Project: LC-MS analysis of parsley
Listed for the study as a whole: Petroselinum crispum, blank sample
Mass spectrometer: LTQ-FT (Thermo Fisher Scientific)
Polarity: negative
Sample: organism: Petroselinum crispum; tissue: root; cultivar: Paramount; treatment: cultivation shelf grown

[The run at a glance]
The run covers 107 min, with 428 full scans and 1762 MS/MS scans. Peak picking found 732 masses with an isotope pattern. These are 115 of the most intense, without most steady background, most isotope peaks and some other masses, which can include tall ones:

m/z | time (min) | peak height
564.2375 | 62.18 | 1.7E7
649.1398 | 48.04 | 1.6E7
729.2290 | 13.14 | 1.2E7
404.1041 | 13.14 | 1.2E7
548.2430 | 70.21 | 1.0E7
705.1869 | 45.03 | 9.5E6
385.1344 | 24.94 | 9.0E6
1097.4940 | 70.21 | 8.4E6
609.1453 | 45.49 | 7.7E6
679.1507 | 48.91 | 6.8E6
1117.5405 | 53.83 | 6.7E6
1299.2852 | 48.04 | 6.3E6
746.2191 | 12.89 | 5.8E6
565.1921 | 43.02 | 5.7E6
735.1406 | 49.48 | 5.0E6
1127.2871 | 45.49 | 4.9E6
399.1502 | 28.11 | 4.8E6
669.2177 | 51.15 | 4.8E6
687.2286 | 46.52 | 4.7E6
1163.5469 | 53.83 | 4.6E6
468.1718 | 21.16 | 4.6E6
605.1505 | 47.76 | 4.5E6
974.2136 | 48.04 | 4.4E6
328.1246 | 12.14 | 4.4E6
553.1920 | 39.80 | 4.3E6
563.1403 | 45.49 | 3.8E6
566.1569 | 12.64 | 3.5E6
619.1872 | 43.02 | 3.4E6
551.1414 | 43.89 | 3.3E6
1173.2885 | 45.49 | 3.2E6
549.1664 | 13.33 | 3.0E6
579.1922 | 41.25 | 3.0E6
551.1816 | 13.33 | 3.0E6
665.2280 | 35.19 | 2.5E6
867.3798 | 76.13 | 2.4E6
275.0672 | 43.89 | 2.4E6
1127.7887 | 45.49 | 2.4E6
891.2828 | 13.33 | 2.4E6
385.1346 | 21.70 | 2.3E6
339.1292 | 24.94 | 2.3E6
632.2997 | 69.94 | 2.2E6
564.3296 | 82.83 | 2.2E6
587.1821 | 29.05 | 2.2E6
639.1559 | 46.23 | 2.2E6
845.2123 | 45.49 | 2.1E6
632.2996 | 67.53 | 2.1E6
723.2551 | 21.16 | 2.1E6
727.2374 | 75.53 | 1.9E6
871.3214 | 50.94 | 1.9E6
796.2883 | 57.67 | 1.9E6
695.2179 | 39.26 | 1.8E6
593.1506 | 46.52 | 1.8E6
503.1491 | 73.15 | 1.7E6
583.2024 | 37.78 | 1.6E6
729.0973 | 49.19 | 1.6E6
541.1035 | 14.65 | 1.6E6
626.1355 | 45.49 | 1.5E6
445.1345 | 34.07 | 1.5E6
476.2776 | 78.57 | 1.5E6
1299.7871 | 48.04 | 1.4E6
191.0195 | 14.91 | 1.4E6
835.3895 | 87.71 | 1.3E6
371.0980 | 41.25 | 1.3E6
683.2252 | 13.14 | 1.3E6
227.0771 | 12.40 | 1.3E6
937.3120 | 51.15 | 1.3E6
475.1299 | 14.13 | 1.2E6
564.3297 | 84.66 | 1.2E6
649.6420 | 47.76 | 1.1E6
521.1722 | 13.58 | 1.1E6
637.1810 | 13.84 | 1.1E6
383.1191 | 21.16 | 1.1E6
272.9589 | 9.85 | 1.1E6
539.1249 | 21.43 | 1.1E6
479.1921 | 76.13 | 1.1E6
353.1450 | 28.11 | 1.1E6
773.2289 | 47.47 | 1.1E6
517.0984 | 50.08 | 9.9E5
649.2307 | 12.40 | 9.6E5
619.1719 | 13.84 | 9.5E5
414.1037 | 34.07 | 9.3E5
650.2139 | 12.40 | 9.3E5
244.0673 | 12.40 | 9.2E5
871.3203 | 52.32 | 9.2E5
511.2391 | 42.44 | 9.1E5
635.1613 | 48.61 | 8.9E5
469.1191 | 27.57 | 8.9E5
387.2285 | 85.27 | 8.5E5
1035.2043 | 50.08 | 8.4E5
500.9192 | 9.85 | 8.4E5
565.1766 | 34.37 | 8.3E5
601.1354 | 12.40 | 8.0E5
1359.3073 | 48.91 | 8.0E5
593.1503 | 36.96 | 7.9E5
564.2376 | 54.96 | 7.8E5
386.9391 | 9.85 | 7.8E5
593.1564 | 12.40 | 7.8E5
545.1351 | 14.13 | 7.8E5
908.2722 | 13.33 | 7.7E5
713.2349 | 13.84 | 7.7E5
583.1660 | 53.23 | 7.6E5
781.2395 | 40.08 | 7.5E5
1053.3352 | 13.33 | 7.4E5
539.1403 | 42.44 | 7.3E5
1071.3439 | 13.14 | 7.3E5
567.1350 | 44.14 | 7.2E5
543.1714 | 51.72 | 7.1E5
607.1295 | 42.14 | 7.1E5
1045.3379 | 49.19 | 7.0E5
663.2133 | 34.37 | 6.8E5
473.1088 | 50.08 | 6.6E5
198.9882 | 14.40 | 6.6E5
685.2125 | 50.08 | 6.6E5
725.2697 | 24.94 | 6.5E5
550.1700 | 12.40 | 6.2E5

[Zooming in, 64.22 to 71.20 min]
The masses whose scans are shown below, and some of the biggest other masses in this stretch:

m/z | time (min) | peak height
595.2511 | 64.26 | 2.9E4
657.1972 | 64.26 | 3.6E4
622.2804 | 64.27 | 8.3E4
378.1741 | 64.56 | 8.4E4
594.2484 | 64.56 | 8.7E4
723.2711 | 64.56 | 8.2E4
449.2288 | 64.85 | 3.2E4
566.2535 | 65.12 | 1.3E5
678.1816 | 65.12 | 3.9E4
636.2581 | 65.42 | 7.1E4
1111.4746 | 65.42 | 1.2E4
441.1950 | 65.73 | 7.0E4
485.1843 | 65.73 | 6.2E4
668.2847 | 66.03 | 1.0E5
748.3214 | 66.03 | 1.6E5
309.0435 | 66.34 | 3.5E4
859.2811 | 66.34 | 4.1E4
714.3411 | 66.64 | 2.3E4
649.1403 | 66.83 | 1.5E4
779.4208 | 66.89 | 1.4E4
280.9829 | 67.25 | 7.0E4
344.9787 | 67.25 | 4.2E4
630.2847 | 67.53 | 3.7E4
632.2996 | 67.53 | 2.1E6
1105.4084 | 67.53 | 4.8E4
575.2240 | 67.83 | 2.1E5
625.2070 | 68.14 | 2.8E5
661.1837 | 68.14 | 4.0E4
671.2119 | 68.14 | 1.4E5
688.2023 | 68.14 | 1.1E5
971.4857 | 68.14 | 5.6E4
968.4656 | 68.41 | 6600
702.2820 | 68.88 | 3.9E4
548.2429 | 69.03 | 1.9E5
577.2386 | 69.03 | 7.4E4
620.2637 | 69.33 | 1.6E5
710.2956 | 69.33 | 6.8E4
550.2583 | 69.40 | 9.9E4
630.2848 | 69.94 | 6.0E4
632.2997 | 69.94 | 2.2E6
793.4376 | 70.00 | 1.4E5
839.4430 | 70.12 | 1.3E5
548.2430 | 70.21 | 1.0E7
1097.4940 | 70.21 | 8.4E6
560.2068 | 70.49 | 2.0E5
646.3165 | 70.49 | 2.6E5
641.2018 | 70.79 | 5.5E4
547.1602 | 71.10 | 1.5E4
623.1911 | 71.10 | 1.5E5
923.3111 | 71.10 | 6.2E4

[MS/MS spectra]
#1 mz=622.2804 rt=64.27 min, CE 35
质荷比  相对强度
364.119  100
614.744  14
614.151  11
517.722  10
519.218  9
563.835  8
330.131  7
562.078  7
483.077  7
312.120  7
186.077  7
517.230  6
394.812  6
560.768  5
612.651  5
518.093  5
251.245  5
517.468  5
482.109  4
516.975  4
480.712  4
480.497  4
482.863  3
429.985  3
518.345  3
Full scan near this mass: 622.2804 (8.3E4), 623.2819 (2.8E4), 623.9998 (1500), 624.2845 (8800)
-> Formula candidates: C38H40NO7- 0.29.

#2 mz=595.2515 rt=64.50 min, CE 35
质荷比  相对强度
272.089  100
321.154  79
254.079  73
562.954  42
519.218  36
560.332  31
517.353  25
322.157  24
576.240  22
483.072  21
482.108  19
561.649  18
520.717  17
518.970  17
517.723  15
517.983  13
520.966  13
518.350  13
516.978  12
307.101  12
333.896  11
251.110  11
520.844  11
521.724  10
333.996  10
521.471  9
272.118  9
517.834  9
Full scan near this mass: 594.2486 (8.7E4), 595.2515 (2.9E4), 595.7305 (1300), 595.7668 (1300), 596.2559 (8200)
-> Tentative composition C27H44ClO12-. Another ion of the same compound would help confirm this.

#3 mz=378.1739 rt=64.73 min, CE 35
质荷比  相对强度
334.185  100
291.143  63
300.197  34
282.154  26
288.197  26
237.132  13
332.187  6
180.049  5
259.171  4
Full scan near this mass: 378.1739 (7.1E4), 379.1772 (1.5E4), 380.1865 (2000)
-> Formula candidates: C20H28NO4S- 0.85. If right, neutral C20H29NO4S, [M-H]-. If C20H28NO4S-: assigned product ions: 334.185 C19H28NO2S-, 300.197 C19H26NO2-, 291.143 C17H23O2S-, 282.154 C15H24NO2S-. Losses from the precursor: CO2 to 334.185.

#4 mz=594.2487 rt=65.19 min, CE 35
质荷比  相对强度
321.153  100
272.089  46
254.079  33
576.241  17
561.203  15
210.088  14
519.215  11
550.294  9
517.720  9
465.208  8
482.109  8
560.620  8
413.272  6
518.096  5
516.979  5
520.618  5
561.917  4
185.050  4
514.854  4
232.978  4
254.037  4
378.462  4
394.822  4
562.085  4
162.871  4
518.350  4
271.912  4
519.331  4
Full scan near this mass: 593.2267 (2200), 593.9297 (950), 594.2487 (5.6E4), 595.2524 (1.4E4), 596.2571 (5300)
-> Formula candidates: C28H40N3O9S- 0.16.

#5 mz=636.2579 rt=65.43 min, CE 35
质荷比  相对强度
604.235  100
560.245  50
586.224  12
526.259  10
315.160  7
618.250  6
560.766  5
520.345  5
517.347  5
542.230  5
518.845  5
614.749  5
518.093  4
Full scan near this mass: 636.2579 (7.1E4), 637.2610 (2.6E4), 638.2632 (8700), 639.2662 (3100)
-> Formula candidates: C38H38NO8- 0.46.

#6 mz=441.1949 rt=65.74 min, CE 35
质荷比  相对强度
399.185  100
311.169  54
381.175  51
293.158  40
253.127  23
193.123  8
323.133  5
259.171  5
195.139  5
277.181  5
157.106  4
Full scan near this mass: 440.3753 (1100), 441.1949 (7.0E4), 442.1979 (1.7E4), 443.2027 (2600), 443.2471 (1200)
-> Fragment formulas: 399.185 C20H31O6S-, 381.175 C20H29O5S-, 311.169 C17H27O3S-, 293.158 C17H25O2S-, 253.127 C14H21O2S-, 193.123 C12H17O2-. Tentative composition C22H33O7S-. (p = 0.54)

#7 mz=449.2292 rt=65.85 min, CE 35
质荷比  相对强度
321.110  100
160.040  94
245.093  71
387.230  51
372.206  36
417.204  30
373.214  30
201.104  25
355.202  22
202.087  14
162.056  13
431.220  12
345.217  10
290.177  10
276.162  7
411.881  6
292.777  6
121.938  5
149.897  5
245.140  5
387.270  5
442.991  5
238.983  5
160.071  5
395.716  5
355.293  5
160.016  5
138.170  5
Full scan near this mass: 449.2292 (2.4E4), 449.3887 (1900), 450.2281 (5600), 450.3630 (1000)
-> Peaks explained: 321.110 C15H17N2O6-, 160.040 C9H6NO2-. Tentative composition C23H33N2O7-. (p = 0.59)

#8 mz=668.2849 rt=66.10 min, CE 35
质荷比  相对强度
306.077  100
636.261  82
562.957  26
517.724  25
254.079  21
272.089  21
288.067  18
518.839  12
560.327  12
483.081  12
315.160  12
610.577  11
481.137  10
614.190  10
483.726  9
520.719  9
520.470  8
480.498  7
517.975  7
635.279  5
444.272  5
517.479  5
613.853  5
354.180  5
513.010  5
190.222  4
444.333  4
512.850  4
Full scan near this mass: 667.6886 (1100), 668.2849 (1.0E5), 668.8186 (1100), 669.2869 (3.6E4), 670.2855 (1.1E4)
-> Formula candidates: C39H42NO9- 0.34.

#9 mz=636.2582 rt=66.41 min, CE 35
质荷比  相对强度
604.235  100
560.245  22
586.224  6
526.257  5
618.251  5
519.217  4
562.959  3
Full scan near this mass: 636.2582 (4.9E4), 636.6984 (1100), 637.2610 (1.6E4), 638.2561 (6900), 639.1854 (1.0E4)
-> Formula candidates: C30H42N3O10S- 0.10.

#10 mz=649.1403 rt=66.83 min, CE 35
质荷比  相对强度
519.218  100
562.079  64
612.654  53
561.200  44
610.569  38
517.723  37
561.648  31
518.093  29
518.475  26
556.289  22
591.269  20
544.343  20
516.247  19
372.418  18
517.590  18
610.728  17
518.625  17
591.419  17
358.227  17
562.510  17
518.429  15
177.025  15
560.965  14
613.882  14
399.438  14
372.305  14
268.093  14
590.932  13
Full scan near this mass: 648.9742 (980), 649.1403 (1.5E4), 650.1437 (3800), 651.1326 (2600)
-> Tentative composition C29H29O17-. Much of the strong signal is not assigned to this ion.

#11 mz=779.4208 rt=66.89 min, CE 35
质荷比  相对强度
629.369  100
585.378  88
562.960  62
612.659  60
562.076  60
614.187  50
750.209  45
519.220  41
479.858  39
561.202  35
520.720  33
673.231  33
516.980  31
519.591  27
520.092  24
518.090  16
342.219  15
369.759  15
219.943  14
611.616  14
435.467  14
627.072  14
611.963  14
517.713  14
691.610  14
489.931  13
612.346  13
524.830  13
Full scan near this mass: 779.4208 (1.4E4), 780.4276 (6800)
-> Fragment formulas: 629.369 C36H53O9-, 585.378 C35H53O7-. Tentative composition C41H63O14-. Much of the strong signal is not assigned to this ion.

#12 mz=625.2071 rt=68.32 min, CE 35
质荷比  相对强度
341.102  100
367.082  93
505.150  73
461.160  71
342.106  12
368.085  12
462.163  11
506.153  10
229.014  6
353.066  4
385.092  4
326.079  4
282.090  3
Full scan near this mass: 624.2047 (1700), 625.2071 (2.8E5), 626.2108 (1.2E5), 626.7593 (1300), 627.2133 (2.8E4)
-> Formula candidates: C36H33O10- 0.61. If right, neutral C36H34O10, [M-H]-.

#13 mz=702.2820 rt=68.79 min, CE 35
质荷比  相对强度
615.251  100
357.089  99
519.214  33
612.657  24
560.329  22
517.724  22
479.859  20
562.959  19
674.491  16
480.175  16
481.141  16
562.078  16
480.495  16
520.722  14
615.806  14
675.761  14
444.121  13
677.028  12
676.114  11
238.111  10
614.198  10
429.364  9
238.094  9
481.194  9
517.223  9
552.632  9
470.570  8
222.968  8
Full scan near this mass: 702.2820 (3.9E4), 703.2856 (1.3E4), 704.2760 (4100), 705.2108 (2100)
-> Formula candidates: C41H40N3O8- 0.09.

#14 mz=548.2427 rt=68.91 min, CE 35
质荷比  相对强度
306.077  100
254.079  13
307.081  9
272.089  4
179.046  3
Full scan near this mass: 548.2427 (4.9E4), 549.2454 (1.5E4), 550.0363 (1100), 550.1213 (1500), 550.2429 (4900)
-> Formula candidates: C27H38N3O7S- 0.41.

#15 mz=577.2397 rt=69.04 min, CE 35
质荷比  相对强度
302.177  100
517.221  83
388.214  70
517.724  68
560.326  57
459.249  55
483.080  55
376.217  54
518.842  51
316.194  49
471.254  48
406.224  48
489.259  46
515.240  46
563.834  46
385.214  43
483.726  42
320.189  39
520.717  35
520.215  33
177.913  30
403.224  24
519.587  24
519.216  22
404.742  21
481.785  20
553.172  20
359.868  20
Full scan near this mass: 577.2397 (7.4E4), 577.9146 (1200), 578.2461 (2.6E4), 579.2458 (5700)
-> Formula candidates: C28H37N2O11- 0.23.

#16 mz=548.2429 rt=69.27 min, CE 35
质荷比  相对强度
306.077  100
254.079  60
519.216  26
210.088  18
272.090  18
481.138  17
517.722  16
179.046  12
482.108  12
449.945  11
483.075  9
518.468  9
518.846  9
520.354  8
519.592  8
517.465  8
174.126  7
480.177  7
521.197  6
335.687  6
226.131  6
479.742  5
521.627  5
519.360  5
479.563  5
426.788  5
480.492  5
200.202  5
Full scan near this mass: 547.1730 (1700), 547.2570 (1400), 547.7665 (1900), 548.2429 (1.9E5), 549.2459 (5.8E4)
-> Tentative composition C27H38N3O7S-. (p = 0.57)

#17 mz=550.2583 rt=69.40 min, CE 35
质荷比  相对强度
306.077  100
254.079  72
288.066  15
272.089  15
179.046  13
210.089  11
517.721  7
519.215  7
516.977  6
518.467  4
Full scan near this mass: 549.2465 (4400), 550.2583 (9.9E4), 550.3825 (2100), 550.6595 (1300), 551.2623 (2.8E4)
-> Formula candidates: C27H40N3O7S- 0.42.

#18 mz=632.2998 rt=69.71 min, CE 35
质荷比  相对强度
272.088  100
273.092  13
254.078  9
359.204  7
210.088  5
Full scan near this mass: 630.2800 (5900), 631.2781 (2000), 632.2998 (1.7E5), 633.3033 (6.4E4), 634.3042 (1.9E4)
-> Formula candidates: C32H46N3O8S- 0.18.

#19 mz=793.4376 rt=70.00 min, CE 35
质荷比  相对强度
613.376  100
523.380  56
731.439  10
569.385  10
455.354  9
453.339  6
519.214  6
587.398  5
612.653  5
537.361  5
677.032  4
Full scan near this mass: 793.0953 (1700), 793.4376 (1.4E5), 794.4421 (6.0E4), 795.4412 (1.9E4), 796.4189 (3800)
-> Ion C42H65O14-, likely [M-H]- of C42H66O14; structure open. (p = 0.81).
Chance of each structure for C42H66O14 [M-H]-: Calendulaglycoside E, CC1(C)CCC2(C(=O)O)CCC3(C)C(=CCC4C5(C)CCC(OC6OC(C(=O)O)C(OC7OC(CO)C(O)C(O)C7O)C(O)C6O)C(C)(C)C5CCC43C)C2C1 (0.06); Zingibroside R1, CC1(C)CCC2(C(=O)O)CCC3(C)C(=CCC4C5(C)CCC(OC6OC(C(=O)O)C(O)C(O)C6OC6OC(CO)C(O)C(O)C6O)C(C)(C)C5CCC43C)C2C1 (0.06); something else (0.88)

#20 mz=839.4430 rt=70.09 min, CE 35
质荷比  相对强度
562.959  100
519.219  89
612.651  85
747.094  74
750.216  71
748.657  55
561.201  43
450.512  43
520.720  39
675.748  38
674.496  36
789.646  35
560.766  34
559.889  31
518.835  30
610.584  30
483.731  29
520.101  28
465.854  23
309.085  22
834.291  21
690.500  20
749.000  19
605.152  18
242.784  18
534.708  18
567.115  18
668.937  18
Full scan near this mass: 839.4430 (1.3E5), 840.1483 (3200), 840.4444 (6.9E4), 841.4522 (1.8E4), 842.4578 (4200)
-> Tentative composition C43H67O16-. Much of the strong signal is not assigned to this ion.

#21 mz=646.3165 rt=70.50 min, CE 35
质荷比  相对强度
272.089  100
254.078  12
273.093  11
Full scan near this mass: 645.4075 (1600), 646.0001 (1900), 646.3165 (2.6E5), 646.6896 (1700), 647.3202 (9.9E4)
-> Formula candidates: C33H48N3O8S- 0.18.

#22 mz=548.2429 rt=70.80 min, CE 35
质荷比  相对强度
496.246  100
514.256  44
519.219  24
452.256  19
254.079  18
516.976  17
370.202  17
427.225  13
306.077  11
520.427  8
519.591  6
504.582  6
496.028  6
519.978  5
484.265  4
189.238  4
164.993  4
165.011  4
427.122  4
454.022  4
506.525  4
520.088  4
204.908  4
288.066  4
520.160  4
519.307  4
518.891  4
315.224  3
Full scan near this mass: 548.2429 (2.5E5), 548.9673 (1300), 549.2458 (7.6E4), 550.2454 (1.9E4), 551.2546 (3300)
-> Formula candidates: C27H38N3O7S- 0.40. Losses from the precursor: H2S to 514.256.

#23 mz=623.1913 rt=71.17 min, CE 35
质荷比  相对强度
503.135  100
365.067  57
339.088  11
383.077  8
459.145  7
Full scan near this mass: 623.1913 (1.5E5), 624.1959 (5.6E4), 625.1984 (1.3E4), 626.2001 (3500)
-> Formula candidates: C36H31O10- 0.73. If right, neutral C36H32O10, [M-H]-.

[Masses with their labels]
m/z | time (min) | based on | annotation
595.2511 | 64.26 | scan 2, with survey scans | probably an isotope peak of 594.2484, and not the ion that its scan alone suggests
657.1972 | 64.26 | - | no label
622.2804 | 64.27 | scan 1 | no label
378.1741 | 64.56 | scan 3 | no label
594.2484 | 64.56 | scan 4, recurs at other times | no label (perhaps background, or a peak's tail)
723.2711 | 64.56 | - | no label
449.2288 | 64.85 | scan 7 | tentatively C23H33N2O7-
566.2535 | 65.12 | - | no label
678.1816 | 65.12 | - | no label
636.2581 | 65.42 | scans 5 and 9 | no label
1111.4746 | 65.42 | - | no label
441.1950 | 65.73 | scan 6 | tentatively C22H33O7S-
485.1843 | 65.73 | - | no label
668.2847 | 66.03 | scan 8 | no label
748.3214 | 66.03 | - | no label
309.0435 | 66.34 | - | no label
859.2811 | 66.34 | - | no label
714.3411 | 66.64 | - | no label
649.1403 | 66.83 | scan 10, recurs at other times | tentatively C29H29O17- (the spectrum may be mixed) (perhaps background, or a peak's tail)
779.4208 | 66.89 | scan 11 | tentatively C41H63O14- (the spectrum may be mixed)
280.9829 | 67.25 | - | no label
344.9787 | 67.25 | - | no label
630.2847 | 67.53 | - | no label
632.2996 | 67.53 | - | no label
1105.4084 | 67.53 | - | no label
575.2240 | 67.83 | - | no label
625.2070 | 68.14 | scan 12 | no label
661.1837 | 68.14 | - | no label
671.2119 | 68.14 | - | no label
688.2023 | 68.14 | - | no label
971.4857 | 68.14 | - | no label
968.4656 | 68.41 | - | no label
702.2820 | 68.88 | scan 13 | no label
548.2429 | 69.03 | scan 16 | tentatively C27H38N3O7S-
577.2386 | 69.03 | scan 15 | no label
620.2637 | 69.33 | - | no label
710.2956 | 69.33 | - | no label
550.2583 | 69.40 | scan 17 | no label
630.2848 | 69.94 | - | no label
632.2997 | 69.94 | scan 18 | no label
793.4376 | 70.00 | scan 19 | probably C42H66O14 [M-H]-
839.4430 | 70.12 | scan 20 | tentatively C43H67O16- (the spectrum may be mixed)
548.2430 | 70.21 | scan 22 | no label
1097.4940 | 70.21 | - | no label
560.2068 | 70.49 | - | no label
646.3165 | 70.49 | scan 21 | no label
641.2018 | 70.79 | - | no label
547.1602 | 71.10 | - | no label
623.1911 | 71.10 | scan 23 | no label
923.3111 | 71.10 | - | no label